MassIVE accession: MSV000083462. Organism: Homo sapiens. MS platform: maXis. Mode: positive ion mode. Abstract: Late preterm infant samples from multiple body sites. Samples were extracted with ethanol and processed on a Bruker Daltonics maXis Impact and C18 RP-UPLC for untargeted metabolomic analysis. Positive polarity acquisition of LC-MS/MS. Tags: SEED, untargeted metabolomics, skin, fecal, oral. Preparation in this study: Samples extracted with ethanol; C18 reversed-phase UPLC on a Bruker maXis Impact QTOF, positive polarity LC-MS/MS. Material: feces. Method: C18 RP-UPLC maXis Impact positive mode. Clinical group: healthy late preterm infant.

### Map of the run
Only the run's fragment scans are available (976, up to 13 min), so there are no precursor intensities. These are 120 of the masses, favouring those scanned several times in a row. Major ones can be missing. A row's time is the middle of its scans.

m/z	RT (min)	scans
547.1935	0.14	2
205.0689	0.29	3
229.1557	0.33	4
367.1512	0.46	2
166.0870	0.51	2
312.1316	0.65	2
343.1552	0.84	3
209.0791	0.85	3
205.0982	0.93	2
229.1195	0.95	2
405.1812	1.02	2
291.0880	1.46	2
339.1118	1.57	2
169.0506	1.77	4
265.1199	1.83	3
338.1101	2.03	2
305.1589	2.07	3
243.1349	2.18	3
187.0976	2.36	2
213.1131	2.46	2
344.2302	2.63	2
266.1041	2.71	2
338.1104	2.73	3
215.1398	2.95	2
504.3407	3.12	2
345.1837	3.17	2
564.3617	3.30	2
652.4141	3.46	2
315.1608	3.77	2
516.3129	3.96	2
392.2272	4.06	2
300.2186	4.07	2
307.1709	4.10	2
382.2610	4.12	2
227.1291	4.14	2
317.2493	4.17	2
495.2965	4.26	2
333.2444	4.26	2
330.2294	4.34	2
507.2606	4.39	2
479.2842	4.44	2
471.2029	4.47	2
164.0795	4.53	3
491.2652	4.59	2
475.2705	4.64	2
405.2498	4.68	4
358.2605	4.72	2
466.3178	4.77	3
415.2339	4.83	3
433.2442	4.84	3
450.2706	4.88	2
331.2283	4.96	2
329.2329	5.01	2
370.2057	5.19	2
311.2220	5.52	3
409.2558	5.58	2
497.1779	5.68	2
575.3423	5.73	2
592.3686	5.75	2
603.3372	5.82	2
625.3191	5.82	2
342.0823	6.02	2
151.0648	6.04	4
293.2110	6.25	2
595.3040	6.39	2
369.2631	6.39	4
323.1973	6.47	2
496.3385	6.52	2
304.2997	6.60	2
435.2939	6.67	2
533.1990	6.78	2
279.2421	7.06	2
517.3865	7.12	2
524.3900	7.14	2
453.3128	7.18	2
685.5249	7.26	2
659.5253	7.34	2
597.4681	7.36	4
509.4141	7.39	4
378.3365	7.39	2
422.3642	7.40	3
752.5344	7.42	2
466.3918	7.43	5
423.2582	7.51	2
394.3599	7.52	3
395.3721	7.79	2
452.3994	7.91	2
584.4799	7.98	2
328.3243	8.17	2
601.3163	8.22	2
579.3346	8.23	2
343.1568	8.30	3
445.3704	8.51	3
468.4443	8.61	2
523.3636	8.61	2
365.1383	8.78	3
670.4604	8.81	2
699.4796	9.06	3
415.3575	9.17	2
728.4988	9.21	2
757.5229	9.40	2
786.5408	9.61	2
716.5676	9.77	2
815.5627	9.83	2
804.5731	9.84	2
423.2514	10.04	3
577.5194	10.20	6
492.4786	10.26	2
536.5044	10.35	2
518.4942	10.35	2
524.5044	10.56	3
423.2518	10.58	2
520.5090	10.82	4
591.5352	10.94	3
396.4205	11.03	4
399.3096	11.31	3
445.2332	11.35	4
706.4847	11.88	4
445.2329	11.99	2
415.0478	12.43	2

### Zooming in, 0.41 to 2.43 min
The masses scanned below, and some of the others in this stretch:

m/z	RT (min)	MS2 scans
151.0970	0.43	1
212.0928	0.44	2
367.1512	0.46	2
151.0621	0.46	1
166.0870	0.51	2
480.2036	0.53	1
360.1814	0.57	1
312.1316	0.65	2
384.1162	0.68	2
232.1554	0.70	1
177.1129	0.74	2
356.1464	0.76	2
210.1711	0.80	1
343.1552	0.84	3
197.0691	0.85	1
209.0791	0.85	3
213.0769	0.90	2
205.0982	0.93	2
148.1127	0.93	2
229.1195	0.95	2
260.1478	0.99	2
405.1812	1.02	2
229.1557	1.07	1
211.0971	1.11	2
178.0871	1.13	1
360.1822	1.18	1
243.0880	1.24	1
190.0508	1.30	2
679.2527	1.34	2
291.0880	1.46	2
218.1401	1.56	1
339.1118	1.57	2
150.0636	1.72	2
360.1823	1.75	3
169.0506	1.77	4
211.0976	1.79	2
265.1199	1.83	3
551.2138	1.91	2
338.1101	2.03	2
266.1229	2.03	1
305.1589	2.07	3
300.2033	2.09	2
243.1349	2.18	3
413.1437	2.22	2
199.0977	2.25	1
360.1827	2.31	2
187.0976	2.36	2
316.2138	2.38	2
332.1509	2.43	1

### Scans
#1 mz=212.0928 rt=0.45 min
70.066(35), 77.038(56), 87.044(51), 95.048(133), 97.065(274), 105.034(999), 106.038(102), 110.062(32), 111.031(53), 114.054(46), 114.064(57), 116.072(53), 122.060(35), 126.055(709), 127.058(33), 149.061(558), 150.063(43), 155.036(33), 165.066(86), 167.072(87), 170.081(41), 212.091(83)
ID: The ion is C10H14NO4+. This scan alone may not settle the call.
Peaks:
  77.038 C6H5+
  87.044 C4H7O2+
  95.048 C6H7O+
  97.065 C6H9O+
  105.034 C7H5O+
  114.054 C5H8NO2+ loss of C5H6O2
  116.072 C5H10NO2+ loss of C5H4O2
  126.055 C6H8NO2+ loss of C4H6O2
  149.061 C9H9O2+ loss of CH5NO2
  167.072 C9H11O3+ loss of CH3NO
  170.081 C8H12NO3+ loss of C2H2O
  212.091 C10H14NO4+ (precursor)

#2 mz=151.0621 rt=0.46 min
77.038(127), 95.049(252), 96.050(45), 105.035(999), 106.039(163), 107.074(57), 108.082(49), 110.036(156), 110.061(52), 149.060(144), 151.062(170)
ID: C6H7N4O+; most likely C6H6N4O as [M+H]+. No structure assigned. Much of the strong signal is not assigned to this ion.

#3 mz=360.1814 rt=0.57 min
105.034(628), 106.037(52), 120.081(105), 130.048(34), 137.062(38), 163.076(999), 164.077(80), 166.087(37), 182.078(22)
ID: Tentatively Di(propylene glycol) dibenzoate, CC(COCC(C)OC(=O)c1ccccc1)OC(=O)c1ccccc1 (C20H22O5, [M+NH4]+). Class: Benzene and substituted derivatives.
Peaks:
  105.034 C7H5O+
  163.076 C10H11O2+
Ranked candidates for C20H22O5 [M+NH4]+:
  Di(propylene glycol) dibenzoate, CC(COCC(C)OC(=O)c1ccccc1)OC(=O)c1ccccc1: 0.62
  2-(2-benzoyloxypropoxy)propyl benzoate, CC(COC(=O)c1ccccc1)OCC(C)OC(=O)c1ccccc1: 0.14
  2-(1-benzoyloxypropan-2-yloxy)propyl benzoate, CC(COC(=O)c1ccccc1)OC(C)COC(=O)c1ccccc1: 0.06
  3-(3-benzoyloxypropoxy)propyl benzoate, O=C(OCCCOCCCOC(=O)c1ccccc1)c1ccccc1: 0.04
  none of these: 0.14

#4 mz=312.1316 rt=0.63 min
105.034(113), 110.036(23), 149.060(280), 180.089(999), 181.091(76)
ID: Tentatively N2,N2-Dimethylguanosine, CN(C)c1nc2c(ncn2C2OC(CO)C(O)C2O)c(=O)[nH]1 or a related isomer (C12H17N5O5, [M+H]+).
Peaks:
  105.034 C7H5O+
  149.060 C9H9O2+
  180.089 C7H10N5O+
Ranked candidates for C12H17N5O5 [M+H]+:
  N2,N2-Dimethylguanosine, CN(C)c1nc2c(ncn2C2OC(CO)C(O)C2O)c(=O)[nH]1: 0.48
  none of these: 0.52

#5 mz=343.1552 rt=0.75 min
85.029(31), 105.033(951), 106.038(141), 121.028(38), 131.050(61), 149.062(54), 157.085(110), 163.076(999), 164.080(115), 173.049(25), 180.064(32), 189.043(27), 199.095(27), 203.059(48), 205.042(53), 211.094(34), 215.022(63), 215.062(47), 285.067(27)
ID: Tentatively Di(propylene glycol) dibenzoate, CC(COCC(C)OC(=O)c1ccccc1)OC(=O)c1ccccc1 (C20H22O5, [M+H]+). Class: Benzene and substituted derivatives.
Peaks:
  105.033 C7H5O+
  131.050 C9H7O+
  149.062 C9H9O2+
  157.085 C8H13O3+
  163.076 C10H11O2+
Ranked candidates for C20H22O5 [M+H]+:
  Di(propylene glycol) dibenzoate, CC(COCC(C)OC(=O)c1ccccc1)OC(=O)c1ccccc1: 0.59
  2-(2-benzoyloxypropoxy)propyl benzoate, CC(COC(=O)c1ccccc1)OCC(C)OC(=O)c1ccccc1: 0.11
  3-(3-benzoyloxypropoxy)propyl benzoate, O=C(OCCCOCCCOC(=O)c1ccccc1)c1ccccc1: 0.10
  2-(1-benzoyloxypropan-2-yloxy)propyl benzoate, CC(COC(=O)c1ccccc1)OC(C)COC(=O)c1ccccc1: 0.09
  none of these: 0.11

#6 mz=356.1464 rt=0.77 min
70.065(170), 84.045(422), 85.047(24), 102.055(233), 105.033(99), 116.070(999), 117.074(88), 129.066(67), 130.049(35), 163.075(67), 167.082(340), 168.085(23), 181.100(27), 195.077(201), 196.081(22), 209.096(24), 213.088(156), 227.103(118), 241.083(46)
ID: C15H22N3O7+; most likely C15H21N3O7 as [M+H]+. No structure assigned.
Peaks:
  70.065 C4H8N+
  84.045 C4H6NO+
  102.055 C4H8NO2+
  105.033 C7H5O+
  116.070 C5H10NO2+
  129.066 C5H9N2O2+
  163.075 C10H11O2+
  167.082 C8H11N2O2+
  195.077 C9H11N2O3+
  213.088 C9H13N2O4+
  227.103 C10H15N2O4+
  241.083 C10H13N2O5+
Ranked candidates:
  Glu-Glu-Pro, NC(CCC(=O)O)C(=O)NC(CCC(=O)O)C(=O)N1CCCC1C(=O)O as [M+H-H2O]+: 0.18
  O=C(O)CCC(NC(=O)C1CCC(=O)N1)C(=O)N1CCCC1C(=O)O as [M+H]+ (in silico): 0.13
  none of these: 0.69

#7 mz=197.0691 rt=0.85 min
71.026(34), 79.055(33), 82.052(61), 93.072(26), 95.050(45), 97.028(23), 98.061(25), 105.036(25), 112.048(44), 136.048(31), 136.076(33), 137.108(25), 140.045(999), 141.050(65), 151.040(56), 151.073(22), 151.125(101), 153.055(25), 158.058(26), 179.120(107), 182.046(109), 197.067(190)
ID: C7H9N4O3+; most likely C7H8N4O3 as [M+H]+. No structure assigned. This scan alone may not settle the call.
Peaks:
  140.045 C5H6N3O2+ loss of C2H3NO
  197.067 C7H9N4O3+ (precursor)
Ranked candidates for C7H8N4O3 [M+H]+:
  1,7-dimethyluric acid, Cn1c(=O)[nH]c2[nH]c(=O)n(C)c2c1=O: 0.33
  COc1nc2[nH]c(O)nc2c(=O)n1C (in silico): 0.04
  1,9-dimethyluric acid, Cn1c(=O)[nH]c2c([nH]c(=O)n2C)c1=O: 0.03
  none of these: 0.60

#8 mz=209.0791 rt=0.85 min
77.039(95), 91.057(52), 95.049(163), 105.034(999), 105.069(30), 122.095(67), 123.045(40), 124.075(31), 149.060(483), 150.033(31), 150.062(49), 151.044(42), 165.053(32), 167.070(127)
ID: Best ion formula, uncertain: C9H14NaO4+. This scan alone may not settle the call.
Peaks:
  77.039 C6H5+
  95.049 C6H7O+
  105.034 C7H5O+
  123.045 C7H7O2+
  149.060 C9H9O2+
  167.070 C9H11O3+

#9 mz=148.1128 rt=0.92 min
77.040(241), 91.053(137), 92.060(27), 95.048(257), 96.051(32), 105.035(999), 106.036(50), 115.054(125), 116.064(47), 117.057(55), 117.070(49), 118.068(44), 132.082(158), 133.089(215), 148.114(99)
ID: The ion is C10H14N+. Much of the strong signal is not assigned to this ion.

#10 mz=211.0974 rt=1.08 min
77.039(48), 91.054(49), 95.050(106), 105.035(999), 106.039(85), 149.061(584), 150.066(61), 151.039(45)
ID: [M+H]+ of C11H14O4, probably 2-(2-Hydroxyethoxy)ethyl benzoate, O=C(OCCOCCO)c1ccccc1. Class: Benzene and substituted derivatives.
Peaks:
  77.039 C6H5+ phenyl
  91.054 C7H7+
  95.050 C6H7O+
  105.035 C7H5O+ benzoyl
  149.061 C9H9O2+ (*CCOC(=O)c1ccccc1)
  151.039 C8H7O3+ loss of C3H8O
Ranked candidates for C11H14O4 [M+H]+:
  2-(2-Hydroxyethoxy)ethyl benzoate, O=C(OCCOCCO)c1ccccc1: 0.75
  none of these: 0.25

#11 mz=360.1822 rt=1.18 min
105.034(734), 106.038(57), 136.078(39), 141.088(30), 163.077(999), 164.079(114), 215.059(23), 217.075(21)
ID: Tentatively Di(propylene glycol) dibenzoate, CC(COCC(C)OC(=O)c1ccccc1)OC(=O)c1ccccc1 (C20H22O5, [M+NH4]+).
Peaks:
  105.034 C7H5O+
  163.077 C10H11O2+
Ranked candidates for C20H22O5 [M+NH4]+:
  Di(propylene glycol) dibenzoate, CC(COCC(C)OC(=O)c1ccccc1)OC(=O)c1ccccc1: 0.63
  2-(2-benzoyloxypropoxy)propyl benzoate, CC(COC(=O)c1ccccc1)OCC(C)OC(=O)c1ccccc1: 0.14
  2-(1-benzoyloxypropan-2-yloxy)propyl benzoate, CC(COC(=O)c1ccccc1)OC(C)COC(=O)c1ccccc1: 0.06
  3-(3-benzoyloxypropoxy)propyl benzoate, O=C(OCCCOCCCOC(=O)c1ccccc1)c1ccccc1: 0.04
  none of these: 0.13

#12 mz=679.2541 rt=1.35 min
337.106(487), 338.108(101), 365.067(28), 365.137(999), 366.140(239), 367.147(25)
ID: Ranked ion formulas (unconfirmed): C40H39O10+, score 0.21.

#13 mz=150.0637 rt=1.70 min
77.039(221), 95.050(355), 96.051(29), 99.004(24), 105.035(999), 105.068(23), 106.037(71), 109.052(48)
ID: The ion is C9H9O2+. The selected precursor is its M+1 isotope peak.

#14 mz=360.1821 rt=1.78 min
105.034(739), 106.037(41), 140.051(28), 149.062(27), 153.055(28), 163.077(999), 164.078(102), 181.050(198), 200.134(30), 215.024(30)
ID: Tentatively Di(propylene glycol) dibenzoate, CC(COCC(C)OC(=O)c1ccccc1)OC(=O)c1ccccc1 (C20H22O5, [M+NH4]+). Class: Benzene and substituted derivatives.
Peaks:
  105.034 C7H5O+
  163.077 C10H11O2+
  181.050 C9H9O4+
Ranked candidates for C20H22O5 [M+NH4]+:
  Di(propylene glycol) dibenzoate, CC(COCC(C)OC(=O)c1ccccc1)OC(=O)c1ccccc1: 0.62
  2-(2-benzoyloxypropoxy)propyl benzoate, CC(COC(=O)c1ccccc1)OCC(C)OC(=O)c1ccccc1: 0.14
  2-(1-benzoyloxypropan-2-yloxy)propyl benzoate, CC(COC(=O)c1ccccc1)OC(C)COC(=O)c1ccccc1: 0.06
  3-(3-benzoyloxypropoxy)propyl benzoate, O=C(OCCCOCCCOC(=O)c1ccccc1)c1ccccc1: 0.04
  none of these: 0.14

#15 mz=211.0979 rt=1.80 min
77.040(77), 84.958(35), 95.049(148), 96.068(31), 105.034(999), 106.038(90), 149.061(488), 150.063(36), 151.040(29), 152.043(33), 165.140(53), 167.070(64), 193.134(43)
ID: [M+H]+ of C11H14O4, probably 2-(2-Hydroxyethoxy)ethyl benzoate, O=C(OCCOCCO)c1ccccc1. Class: Benzene and substituted derivatives.
Peaks:
  77.040 C6H5+ phenyl
  95.049 C6H7O+
  105.034 C7H5O+ benzoyl
  149.061 C9H9O2+ (*CCOC(=O)c1ccccc1)
  167.070 C9H11O3+ loss of C2H4O
Ranked candidates for C11H14O4 [M+H]+:
  2-(2-Hydroxyethoxy)ethyl benzoate, O=C(OCCOCCO)c1ccccc1: 0.74
  none of these: 0.26

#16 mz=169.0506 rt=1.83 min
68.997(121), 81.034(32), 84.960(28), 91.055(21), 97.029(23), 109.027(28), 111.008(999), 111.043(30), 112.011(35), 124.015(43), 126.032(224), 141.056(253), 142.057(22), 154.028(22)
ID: Tentatively 2,6-Dimethoxyquinone, COC1=CC(=O)C=C(OC)C1=O (C8H8O4, [M+H]+). Class: Organooxygen compounds.
Peaks:
  68.997 C3HO2+
  111.008 C5H3O3+ loss of C3H6O
  141.056 C7H9O3+ loss of CO
Ranked candidates for C8H8O4 [M+H]+:
  2,6-Dimethoxyquinone, COC1=CC(=O)C=C(OC)C1=O: 0.60
  2,5-Dimethoxy-1,4-benzoquinone, COC1=CC(=O)C(OC)=CC1=O: 0.14
  4,5-dimethoxycyclohexa-3,5-diene-1,2-dione, COC1=CC(=O)C(=O)C=C1OC: 0.05
  3,5-dimethoxycyclohexa-3,5-diene-1,2-dione, COC1=CC(=O)C(=O)C(OC)=C1: 0.04
  none of these: 0.17

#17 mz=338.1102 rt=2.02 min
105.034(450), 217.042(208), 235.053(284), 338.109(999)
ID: Tentatively Diethylene glycol dibenzoate, O=C(OCCOCCOC(=O)c1ccccc1)c1ccccc1 (C18H18O5, [M+Na]+). The selected precursor is its M+1 isotope peak.

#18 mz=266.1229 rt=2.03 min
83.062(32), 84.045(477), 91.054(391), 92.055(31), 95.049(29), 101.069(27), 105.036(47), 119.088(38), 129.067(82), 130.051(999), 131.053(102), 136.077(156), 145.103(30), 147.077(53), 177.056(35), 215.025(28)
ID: Tentatively Phenylacetylglutamine, NC(=O)CCC(NC(=O)Cc1ccccc1)C(=O)O or a related isomer (C13H16N2O4, [M+H]+). The selected precursor is its M+1 isotope peak.

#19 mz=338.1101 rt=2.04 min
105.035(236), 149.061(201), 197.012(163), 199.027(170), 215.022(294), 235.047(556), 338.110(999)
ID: Best ion formula, uncertain: C18H18NaO5+. The selected precursor is its M+1 isotope peak.

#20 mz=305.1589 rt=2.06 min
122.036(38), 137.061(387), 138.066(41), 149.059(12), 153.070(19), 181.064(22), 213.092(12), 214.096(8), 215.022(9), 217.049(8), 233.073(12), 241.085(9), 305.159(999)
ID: [M+Na]+ of C12H26O7, probably Hexaethylene glycol, OCCOCCOCCOCCOCCOCCO. Another ion of the same compound would help confirm this.
Peaks:
  137.061 C8H9O2+
  305.159 C12H26NaO7+ (precursor)

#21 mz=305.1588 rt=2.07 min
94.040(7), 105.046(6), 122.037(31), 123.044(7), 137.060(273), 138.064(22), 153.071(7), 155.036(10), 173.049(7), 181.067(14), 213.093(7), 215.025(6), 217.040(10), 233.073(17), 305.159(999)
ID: [M+Na]+ of C12H26O7, probably Hexaethylene glycol, OCCOCCOCCOCCOCCOCCO. Another ion of the same compound would help confirm this.
Peaks:
  137.060 C8H9O2+
  305.159 C12H26NaO7+ (precursor)

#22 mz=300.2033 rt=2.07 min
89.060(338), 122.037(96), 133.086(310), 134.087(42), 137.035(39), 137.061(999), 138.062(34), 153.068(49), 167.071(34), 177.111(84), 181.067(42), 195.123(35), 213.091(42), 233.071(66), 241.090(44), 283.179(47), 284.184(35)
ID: Comes out with scan 20, and together they fit one molecule, C12H26O7, as [M+Na]+ there and [M+NH4]+ here. [M+NH4]+ of C12H26O7, probably Hexaethylene glycol, OCCOCCOCCOCCOCCOCCO. Class: Organooxygen compounds.
Peaks:
  89.060 C4H9O2+ (*CCOCCO)
  133.086 C6H13O3+ (*CCOCCOCCO)
  137.061 C8H9O2+
Ranked candidates for C12H26O7 [M+NH4]+:
  Hexaethylene glycol, OCCOCCOCCOCCOCCOCCO: 0.83
  none of these: 0.17

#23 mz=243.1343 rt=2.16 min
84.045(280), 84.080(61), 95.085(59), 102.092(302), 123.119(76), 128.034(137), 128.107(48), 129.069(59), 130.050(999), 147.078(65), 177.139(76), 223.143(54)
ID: Best ion formula, uncertain: C11H19N2O4+. Class: Carboxylic acids and derivatives.
Peaks:
  84.045 C4H6NO+
  84.080 C5H10N+
  95.085 C7H11+
  102.092 C5H12NO+
  123.119 C9H15+
  128.034 C5H6NO3+
  128.107 C7H14NO+
  129.069 C10H9+
  130.050 C5H8NO3+
  147.078 C5H11N2O3+ loss of C6H8O

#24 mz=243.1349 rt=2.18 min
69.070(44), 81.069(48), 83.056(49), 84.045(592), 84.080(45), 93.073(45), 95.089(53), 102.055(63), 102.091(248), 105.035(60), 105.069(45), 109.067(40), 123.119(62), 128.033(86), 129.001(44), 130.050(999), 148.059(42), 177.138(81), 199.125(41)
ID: Best ion formula, uncertain: C11H19N2O4+. Class: Carboxylic acids and derivatives.
Peaks:
  69.070 C5H9+
  81.069 C6H9+
  84.045 C4H6NO+
  84.080 C5H10N+
  102.055 C4H8NO2+
  102.091 C5H12NO+
  105.035 C7H5O+
  105.069 C8H9+
  130.050 C5H8NO3+

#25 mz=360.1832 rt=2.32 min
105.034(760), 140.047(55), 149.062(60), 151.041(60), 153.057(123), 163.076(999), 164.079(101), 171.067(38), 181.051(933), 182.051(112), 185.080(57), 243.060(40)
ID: Tentatively Di(propylene glycol) dibenzoate, CC(COCC(C)OC(=O)c1ccccc1)OC(=O)c1ccccc1 (C20H22O5, [M+NH4]+). Class: Benzene and substituted derivatives.
Peaks:
  105.034 C7H5O+
  163.076 C10H11O2+
  181.051 C9H9O4+
  185.080 C9H13O4+
Ranked candidates for C20H22O5 [M+NH4]+:
  Di(propylene glycol) dibenzoate, CC(COCC(C)OC(=O)c1ccccc1)OC(=O)c1ccccc1: 0.58
  2-(2-benzoyloxypropoxy)propyl benzoate, CC(COC(=O)c1ccccc1)OCC(C)OC(=O)c1ccccc1: 0.14
  2-(1-benzoyloxypropan-2-yloxy)propyl benzoate, CC(COC(=O)c1ccccc1)OC(C)COC(=O)c1ccccc1: 0.06
  3-(3-benzoyloxypropoxy)propyl benzoate, O=C(OCCCOCCCOC(=O)c1ccccc1)c1ccccc1: 0.04
  none of these: 0.18

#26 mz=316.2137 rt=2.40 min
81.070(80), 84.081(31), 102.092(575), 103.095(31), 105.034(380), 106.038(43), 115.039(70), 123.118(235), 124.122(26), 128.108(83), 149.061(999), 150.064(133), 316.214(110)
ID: C16H30NO5+; most likely C16H29NO5 as [M+H]+. No structure assigned. This scan alone may not settle the call.
Peaks:
  81.070 C6H9+
  102.092 C5H12NO+
  105.034 C7H5O+
  115.039 C5H7O3+
  123.118 C9H15+
  128.108 C7H14NO+
  149.061 C9H9O2+
  316.214 C16H30NO5+ (precursor)
Ranked candidates for C16H29NO5 [M+H]+:
  COC(=O)CCC(=O)OCCN1C(C)(C)CC(O)CC1(C)C: 0.09
  CC1(C)CC(OC(=O)CCCC(=O)O)CC(C)(C)N1CCO (in silico): 0.03
  none of these: 0.88

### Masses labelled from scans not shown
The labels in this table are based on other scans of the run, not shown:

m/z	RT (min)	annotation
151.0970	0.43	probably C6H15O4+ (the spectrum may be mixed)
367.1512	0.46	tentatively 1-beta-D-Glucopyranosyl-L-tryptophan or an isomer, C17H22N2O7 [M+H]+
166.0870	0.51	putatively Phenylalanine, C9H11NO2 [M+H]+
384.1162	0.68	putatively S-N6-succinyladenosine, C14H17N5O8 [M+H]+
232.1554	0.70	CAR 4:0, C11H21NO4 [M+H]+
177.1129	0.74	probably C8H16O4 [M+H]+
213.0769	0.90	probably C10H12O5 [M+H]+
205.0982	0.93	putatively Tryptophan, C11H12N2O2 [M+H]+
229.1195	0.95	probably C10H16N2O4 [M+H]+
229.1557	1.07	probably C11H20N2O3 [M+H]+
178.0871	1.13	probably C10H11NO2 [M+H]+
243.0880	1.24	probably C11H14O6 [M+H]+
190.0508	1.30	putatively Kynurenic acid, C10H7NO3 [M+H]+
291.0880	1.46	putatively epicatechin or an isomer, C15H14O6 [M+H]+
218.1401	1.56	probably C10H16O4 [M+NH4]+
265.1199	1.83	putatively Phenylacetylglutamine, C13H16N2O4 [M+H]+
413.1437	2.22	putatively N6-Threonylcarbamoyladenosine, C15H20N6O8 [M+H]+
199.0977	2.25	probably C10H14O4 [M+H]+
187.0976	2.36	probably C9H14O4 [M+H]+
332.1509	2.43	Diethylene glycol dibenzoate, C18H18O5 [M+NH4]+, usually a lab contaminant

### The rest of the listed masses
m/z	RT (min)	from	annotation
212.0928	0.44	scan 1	probably C10H14NO4+
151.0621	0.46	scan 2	probably C6H6N4O [M+H]+ (the spectrum may be mixed)
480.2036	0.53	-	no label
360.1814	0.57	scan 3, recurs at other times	tentatively Di(propylene glycol) dibenzoate, C20H22O5 [M+NH4]+, usually a lab contaminant (perhaps background, or a peak's tail)
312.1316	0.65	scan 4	tentatively N2,N2-Dimethylguanosine or an isomer, C12H17N5O5 [M+H]+
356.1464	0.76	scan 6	probably C15H21N3O7 [M+H]+
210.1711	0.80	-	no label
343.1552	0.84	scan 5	tentatively Di(propylene glycol) dibenzoate, C20H22O5 [M+H]+, usually a lab contaminant
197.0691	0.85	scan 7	probably C7H8N4O3 [M+H]+
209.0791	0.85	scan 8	tentatively C9H14NaO4+
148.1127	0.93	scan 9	probably C10H14N+ (the spectrum may be mixed)
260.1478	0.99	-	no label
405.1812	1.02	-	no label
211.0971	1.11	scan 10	likely 2-(2-Hydroxyethoxy)ethyl benzoate, C11H14O4 [M+H]+, usually a lab contaminant
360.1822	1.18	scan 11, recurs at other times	tentatively Di(propylene glycol) dibenzoate, C20H22O5 [M+NH4]+, usually a lab contaminant (perhaps background, or a peak's tail)
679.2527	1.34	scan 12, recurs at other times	no label (perhaps background, or a peak's tail)
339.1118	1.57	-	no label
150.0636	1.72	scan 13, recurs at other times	perhaps an isotope peak of C9H9O2+ (perhaps background, or a peak's tail)
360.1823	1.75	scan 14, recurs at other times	tentatively Di(propylene glycol) dibenzoate, C20H22O5 [M+NH4]+, usually a lab contaminant (perhaps background, or a peak's tail)
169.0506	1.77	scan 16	tentatively 2,6-Dimethoxyquinone, C8H8O4 [M+H]+
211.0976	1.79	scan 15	likely 2-(2-Hydroxyethoxy)ethyl benzoate, C11H14O4 [M+H]+, usually a lab contaminant
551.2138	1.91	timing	probably [2M+Na]+ of the molecule that gives 265.1199 (putatively Phenylacetylglutamine)
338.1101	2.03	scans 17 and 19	perhaps an isotope peak of C18H18NaO5+
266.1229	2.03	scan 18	perhaps an isotope peak of C13H17N2O4+
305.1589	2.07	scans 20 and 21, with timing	probably [M+Na]+ of the molecule that gives 300.2033 (likely Hexaethylene glycol), usually a lab contaminant
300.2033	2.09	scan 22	likely Hexaethylene glycol, C12H26O7 [M+NH4]+, usually a lab contaminant
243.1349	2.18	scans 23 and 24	tentatively C11H19N2O4+
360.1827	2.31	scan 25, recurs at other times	tentatively Di(propylene glycol) dibenzoate, C20H22O5 [M+NH4]+, usually a lab contaminant (perhaps background, or a peak's tail)
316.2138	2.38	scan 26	probably C16H29NO5 [M+H]+

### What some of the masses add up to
- At 1.83 min, 2 masses probably come from one molecule, putatively Phenylacetylglutamine (C13H16N2O4): 265.1199 [M+H]+ and 551.2138 [2M+Na]+.
- At 2.09 min, 2 masses probably come from one molecule, likely Hexaethylene glycol (C12H26O7), usually a lab contaminant: 300.2033 [M+NH4]+ and 305.1589 [M+Na]+.